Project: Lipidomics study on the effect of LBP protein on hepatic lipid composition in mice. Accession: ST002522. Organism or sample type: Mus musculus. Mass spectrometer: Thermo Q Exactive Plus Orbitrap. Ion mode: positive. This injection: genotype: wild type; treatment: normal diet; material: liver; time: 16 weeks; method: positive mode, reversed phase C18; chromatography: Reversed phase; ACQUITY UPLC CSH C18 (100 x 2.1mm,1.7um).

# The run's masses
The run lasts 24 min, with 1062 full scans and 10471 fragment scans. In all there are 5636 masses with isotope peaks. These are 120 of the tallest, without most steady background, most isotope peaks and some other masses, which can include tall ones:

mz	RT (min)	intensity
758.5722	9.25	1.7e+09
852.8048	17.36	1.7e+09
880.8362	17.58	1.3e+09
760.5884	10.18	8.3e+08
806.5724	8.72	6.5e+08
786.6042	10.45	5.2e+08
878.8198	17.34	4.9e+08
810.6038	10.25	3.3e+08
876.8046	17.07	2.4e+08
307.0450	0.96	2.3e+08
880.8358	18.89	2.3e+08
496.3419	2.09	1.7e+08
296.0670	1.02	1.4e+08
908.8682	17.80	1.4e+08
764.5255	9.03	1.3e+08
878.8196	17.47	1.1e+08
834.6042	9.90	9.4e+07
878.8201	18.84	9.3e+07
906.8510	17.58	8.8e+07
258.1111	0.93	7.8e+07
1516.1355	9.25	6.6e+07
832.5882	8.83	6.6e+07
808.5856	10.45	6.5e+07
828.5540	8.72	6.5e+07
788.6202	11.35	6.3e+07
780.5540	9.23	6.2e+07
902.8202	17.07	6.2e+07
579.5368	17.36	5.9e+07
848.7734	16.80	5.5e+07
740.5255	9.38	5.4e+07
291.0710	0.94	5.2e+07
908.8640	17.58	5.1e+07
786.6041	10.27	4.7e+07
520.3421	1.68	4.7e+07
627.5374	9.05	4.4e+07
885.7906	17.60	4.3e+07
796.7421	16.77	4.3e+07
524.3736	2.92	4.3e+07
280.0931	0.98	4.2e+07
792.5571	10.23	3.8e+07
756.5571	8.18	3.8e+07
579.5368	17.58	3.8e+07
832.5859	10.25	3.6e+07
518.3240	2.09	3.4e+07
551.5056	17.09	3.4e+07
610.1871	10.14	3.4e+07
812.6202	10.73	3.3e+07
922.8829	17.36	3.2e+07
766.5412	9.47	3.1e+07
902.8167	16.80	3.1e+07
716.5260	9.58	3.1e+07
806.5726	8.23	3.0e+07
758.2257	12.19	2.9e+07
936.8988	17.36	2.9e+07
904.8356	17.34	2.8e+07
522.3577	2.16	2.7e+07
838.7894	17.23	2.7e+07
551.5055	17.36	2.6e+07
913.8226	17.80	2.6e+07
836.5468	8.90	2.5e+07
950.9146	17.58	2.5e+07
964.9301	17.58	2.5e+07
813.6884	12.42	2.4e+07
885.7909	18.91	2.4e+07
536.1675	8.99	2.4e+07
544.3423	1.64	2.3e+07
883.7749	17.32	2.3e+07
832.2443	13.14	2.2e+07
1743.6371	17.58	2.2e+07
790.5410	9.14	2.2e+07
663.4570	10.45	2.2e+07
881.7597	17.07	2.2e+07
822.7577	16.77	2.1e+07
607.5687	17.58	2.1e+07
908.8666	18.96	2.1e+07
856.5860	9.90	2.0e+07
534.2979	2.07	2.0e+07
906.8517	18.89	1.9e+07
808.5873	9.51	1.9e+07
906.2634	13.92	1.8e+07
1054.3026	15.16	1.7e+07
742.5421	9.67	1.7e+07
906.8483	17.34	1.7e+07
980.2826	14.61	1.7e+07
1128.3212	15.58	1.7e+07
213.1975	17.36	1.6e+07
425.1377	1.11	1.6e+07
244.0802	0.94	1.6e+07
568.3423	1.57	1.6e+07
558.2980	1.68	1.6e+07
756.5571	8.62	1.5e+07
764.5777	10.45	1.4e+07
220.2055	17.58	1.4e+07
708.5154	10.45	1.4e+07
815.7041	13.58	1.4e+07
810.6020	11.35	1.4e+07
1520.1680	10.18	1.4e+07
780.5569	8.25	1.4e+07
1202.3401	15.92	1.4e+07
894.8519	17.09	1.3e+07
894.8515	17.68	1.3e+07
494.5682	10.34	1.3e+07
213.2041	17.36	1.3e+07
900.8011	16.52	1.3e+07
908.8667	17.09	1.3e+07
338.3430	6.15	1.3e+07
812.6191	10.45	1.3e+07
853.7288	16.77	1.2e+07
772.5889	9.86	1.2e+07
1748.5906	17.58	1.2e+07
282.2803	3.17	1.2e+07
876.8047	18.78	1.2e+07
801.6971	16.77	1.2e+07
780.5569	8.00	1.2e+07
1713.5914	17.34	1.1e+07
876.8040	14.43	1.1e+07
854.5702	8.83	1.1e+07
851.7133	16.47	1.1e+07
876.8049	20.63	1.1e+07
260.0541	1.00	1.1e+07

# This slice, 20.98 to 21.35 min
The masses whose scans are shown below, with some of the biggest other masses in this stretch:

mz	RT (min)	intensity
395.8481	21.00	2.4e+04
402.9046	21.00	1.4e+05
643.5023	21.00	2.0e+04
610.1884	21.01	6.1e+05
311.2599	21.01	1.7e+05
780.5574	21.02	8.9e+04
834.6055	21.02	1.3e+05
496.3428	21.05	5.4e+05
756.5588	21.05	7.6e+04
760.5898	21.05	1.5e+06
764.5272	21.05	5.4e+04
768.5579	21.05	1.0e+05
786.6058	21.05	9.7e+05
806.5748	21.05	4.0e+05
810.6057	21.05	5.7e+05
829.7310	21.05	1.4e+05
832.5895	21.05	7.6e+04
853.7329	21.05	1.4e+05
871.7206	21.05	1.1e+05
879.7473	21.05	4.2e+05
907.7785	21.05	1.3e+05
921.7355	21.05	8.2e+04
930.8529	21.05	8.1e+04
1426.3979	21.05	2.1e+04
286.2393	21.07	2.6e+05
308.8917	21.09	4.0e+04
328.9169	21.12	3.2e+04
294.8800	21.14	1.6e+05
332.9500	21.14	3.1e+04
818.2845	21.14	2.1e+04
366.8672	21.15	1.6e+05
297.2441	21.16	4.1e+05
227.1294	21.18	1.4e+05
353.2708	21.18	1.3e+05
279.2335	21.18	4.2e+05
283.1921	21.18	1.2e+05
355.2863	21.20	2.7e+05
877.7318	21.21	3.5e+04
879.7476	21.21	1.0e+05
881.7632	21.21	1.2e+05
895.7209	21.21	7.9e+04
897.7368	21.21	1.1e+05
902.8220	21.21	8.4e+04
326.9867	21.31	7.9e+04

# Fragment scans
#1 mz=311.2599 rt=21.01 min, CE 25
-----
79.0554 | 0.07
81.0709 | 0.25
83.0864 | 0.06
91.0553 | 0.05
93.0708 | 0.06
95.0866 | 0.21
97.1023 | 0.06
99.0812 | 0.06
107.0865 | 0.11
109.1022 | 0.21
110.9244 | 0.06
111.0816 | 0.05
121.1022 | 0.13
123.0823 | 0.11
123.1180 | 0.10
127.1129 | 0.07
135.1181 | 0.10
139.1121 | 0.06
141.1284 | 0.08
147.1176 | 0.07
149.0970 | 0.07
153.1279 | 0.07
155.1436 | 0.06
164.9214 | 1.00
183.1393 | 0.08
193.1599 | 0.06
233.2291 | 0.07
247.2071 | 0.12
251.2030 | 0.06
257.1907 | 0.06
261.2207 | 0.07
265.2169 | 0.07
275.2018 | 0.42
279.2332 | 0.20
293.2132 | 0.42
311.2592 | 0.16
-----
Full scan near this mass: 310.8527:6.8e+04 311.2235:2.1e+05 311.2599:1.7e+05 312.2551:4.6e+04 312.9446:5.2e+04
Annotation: Ion formula probably C19H35O3+. This spectrum alone may not be enough to confirm it. Some main peaks are unassigned, so the spectrum may be mixed. The spectrum may be mixed.

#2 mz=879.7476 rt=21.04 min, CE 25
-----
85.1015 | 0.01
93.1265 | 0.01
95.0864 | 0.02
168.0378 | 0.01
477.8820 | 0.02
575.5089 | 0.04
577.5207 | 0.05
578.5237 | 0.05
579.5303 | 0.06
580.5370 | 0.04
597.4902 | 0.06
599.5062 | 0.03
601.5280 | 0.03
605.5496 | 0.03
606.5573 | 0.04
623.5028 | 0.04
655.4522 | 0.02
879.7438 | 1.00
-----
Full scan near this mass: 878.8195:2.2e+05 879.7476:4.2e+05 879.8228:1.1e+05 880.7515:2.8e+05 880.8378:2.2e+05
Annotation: The ion is C55H100NaO6+. A better scan would help confirm this.

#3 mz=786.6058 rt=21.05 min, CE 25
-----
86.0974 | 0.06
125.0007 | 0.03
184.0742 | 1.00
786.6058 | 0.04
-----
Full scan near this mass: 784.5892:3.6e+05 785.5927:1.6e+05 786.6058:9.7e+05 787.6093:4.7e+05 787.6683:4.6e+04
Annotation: The ion is C44H85NO8P+.
Peak assignments: 786.6058 = precursor; 184.0742 = C5H15NO4P+; 86.0974 = C5H12N+

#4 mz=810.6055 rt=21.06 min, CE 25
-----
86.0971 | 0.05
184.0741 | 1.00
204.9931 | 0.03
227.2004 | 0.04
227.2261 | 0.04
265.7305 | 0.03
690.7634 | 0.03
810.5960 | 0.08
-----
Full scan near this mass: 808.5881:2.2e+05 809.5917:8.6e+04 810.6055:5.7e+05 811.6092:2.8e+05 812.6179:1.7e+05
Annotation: PC 38:4, C46H84NO8P, [M+H]+; phosphatidylcholine by its class-specific fragments. Only the total of carbons and double bonds is known.
Peak assignments: 184.0741 = C5H15NO4P+; 86.0971 = C5H12N+

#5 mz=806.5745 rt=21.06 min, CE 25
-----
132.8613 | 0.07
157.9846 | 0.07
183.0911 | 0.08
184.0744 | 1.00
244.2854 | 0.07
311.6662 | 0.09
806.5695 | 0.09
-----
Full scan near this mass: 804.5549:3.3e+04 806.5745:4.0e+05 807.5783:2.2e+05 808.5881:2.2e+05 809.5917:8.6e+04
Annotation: Level 3: PC 38:6 | C46H80NO8P | [M+H]+. Sum composition; the individual chains are not resolved.
Peak assignments: 806.5695 = precursor; 184.0744 = C5H15NO4P+

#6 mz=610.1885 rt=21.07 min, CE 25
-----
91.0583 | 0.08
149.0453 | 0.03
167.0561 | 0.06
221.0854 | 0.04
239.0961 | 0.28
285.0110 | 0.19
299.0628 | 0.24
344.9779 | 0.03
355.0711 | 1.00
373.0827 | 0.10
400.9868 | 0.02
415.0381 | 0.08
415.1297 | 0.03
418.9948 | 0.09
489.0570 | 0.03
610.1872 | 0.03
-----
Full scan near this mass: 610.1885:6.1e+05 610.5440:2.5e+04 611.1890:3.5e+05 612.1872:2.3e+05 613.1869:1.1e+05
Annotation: Reads as siloxane background ion.

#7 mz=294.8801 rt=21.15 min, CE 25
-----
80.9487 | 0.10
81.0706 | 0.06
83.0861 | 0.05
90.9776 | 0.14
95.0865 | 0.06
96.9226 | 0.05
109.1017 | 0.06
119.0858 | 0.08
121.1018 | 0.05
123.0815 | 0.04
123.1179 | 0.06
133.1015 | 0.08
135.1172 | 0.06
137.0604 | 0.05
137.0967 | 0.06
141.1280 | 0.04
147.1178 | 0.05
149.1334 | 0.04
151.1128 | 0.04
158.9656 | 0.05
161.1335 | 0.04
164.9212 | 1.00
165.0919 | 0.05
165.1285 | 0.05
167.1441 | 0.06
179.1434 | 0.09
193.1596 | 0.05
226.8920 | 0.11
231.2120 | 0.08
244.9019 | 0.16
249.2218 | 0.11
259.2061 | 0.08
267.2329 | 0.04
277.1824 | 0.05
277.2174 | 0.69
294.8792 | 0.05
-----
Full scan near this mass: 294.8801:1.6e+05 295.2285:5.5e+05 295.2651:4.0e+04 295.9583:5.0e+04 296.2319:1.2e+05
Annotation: Small ions: 81.0706 C6H9+. The spectrum may be mixed.

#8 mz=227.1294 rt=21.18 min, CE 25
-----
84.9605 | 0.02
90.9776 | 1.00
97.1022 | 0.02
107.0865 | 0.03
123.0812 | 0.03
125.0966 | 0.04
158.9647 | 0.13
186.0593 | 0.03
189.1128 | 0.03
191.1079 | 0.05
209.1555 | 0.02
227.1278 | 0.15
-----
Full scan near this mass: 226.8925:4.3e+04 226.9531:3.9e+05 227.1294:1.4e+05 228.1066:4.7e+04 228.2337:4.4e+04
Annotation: Ion formula probably C12H19O4+. May be an in-source fragment. Some main peaks are unassigned, so the spectrum may be mixed. The spectrum may be mixed.

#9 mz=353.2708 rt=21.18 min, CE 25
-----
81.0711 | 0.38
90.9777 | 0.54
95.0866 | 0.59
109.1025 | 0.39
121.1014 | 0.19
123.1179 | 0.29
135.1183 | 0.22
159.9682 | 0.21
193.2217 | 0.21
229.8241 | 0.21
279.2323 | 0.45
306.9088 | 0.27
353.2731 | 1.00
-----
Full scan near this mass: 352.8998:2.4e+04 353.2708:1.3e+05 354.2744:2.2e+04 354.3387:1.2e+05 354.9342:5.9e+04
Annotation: A weak lead: MG 18:3, C21H36O4, [M+H]+. A better scan would help confirm this.
Peak assignments: 353.2731 = precursor; 135.1183 = C10H15+; 123.1179 = C9H15+; 121.1014 = C9H13+; 109.1025 = C8H13+; 95.0866 = C7H11+; 81.0711 = C6H9+

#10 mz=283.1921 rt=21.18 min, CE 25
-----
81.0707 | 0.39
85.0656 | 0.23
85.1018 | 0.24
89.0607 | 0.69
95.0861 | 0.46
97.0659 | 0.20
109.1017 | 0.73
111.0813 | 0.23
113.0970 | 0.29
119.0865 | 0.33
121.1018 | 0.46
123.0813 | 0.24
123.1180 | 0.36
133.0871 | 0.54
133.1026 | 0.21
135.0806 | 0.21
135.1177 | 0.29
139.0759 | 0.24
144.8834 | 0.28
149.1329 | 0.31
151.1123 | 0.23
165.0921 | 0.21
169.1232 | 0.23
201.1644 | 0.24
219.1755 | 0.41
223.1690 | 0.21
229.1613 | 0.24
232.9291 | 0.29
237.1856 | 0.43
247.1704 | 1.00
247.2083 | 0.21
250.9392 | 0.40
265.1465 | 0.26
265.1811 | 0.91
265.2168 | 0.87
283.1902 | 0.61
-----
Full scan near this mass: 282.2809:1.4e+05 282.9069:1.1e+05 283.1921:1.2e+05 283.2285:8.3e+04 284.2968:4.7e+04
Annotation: Precursor loses CH2O2 + H2O to 219.1755. Small ions: 135.1177 C10H15+, 133.1026 C10H13+, 133.0871 C6H13O3+, 123.1180 C9H15+, 123.0813 C8H11O+, 121.1018 C9H13+, 119.0865 C9H11+, 113.0970 C7H13O+, 111.0813 C7H11O+, 109.1017 C8H13+, 97.0659 C6H9O+, 95.0861 C7H11+, 89.0607 C4H9O2+, 85.1018 C6H13+, 85.0656 C5H9O+, 81.0707 C6H9+. The spectrum may be mixed.

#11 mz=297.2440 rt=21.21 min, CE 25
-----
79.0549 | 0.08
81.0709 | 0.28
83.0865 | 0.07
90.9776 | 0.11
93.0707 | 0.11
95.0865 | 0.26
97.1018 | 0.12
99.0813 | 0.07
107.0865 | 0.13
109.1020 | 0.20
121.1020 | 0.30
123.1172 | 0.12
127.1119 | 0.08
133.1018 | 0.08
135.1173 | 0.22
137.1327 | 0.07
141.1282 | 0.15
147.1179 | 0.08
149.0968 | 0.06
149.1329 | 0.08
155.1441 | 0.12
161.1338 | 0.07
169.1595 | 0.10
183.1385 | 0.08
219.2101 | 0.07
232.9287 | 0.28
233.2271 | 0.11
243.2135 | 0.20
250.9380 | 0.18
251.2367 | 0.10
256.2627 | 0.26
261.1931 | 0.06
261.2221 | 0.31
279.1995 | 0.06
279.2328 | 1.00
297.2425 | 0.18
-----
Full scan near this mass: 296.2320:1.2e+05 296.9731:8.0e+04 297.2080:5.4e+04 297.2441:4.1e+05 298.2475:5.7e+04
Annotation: The ion is C18H33O3+.

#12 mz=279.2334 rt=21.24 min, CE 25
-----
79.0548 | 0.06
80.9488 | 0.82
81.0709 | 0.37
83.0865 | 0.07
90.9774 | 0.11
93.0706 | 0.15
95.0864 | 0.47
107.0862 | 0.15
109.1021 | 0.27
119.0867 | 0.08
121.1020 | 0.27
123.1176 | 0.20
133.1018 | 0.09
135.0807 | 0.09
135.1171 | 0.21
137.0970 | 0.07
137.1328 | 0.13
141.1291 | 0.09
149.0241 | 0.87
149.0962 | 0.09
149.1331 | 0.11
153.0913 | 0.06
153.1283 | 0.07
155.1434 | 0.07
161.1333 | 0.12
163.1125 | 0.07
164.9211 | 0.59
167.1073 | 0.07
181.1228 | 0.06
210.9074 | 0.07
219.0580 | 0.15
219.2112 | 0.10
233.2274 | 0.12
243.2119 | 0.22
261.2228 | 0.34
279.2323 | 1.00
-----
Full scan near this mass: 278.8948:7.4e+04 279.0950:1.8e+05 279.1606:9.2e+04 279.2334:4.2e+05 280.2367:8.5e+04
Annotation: The ion is C18H31O2+. The spectrum may be mixed.
Peak assignments: 279.2323 = precursor; 261.2228 = C18H29O+; 243.2119 = C18H27+; 233.2274 = C17H29+; 167.1073 = C10H15O2+; 163.1125 = C11H15O+; 161.1333 = C12H17+; 155.1434 = C10H19O+; 153.1283 = C10H17O+; 149.1331 = C11H17+; 141.1291 = C9H17O+; 137.1328 = C10H17+; 137.0970 = C9H13O+; 135.1171 = C10H15+; 135.0807 = C9H11O+; 133.1018 = C10H13+; 123.1176 = C9H15+; 121.1020 = C9H13+; 119.0867 = C9H11+; 109.1021 = C8H13+; 107.0862 = C8H11+; 95.0864 = C7H11+; 93.0706 = C7H9+; 83.0865 = C6H11+; 81.0709 = C6H9+; 79.0548 = C6H7+

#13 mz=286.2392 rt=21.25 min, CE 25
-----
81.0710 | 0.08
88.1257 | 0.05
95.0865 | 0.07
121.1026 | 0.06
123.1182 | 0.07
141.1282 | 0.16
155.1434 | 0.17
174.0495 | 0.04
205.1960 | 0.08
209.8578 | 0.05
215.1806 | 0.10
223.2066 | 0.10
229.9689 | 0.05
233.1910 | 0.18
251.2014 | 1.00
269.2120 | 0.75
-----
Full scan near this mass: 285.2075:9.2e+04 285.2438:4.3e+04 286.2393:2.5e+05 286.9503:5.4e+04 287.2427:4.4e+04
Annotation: The ion is C16H32NO3+. A better scan would help confirm this.

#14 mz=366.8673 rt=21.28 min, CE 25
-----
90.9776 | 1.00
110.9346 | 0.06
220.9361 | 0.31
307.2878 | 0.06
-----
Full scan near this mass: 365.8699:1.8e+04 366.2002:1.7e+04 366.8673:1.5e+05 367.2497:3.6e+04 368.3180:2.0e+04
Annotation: Reads as inorganic or metal-containing ion. A better scan would help confirm this.

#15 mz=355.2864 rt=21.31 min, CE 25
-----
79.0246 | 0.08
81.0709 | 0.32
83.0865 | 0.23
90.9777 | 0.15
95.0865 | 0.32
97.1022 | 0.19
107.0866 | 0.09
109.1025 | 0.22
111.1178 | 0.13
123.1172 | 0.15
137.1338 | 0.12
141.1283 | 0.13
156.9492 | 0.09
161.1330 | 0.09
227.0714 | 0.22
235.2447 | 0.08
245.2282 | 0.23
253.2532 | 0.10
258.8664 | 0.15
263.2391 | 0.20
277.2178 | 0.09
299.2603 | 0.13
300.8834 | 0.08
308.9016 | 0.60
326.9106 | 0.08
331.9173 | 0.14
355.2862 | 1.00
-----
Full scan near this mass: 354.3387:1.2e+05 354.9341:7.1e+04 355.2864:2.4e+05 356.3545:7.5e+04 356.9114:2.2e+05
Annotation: The ion is C21H39O4+.
Peak assignments: 355.2862 = precursor; 299.2603 = C18H35O3+; 277.2178 = C18H29O2+; 263.2391 = C18H31O+; 245.2282 = C18H29+; 235.2447 = C17H31+; 161.1330 = C12H17+; 141.1283 = C9H17O+; 137.1338 = C10H17+; 123.1172 = C9H15+; 111.1178 = C8H15+; 109.1025 = C8H13+; 107.0866 = C8H11+; 97.1022 = C7H13+; 95.0865 = C7H11+; 83.0865 = C6H11+; 81.0709 = C6H9+

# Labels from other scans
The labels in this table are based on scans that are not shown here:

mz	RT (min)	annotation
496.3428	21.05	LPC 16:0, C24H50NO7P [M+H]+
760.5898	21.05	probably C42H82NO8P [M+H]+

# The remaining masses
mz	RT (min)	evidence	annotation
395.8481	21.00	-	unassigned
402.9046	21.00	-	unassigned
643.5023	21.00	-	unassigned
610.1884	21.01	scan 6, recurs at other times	probably a siloxane background ion (perhaps background, or a peak's tail)
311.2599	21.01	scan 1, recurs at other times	tentatively C19H35O3+ (the spectrum may be mixed) (perhaps background, or a peak's tail)
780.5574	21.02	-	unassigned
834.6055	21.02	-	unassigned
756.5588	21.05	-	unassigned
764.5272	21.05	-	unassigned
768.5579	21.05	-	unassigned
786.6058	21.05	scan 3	C44H85NO8P+
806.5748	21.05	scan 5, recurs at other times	PC 38:6, C46H80NO8P [M+H]+ (perhaps background, or a peak's tail)
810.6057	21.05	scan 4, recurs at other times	PC 38:4, C46H84NO8P [M+H]+ (perhaps background, or a peak's tail)
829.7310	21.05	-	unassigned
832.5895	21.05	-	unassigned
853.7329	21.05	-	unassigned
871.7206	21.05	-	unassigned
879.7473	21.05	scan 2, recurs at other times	probably C55H100NaO6+ (perhaps background, or a peak's tail)
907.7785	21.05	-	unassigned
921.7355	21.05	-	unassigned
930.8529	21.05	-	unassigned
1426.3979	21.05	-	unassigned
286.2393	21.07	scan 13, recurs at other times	probably C16H32NO3+ (perhaps background, or a peak's tail)
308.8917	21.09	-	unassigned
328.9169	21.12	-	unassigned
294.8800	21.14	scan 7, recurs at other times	unassigned (perhaps background, or a peak's tail)
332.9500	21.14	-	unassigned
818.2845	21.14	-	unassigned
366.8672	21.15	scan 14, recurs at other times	probably an inorganic or metal-containing ion (perhaps background, or a peak's tail)
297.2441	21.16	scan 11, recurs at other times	probably C18H33O3+ (perhaps background, or a peak's tail)
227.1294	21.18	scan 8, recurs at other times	tentatively C12H19O4+ (the spectrum may be mixed) (perhaps background, or a peak's tail)
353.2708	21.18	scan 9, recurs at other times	tentatively MG 18:3, C21H36O4 [M+H]+ (perhaps background, or a peak's tail)
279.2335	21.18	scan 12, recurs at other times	C18H31O2+ (the spectrum may be mixed) (perhaps background, or a peak's tail)
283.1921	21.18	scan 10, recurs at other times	unassigned (perhaps background, or a peak's tail)
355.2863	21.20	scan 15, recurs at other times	C21H39O4+ (perhaps background, or a peak's tail)
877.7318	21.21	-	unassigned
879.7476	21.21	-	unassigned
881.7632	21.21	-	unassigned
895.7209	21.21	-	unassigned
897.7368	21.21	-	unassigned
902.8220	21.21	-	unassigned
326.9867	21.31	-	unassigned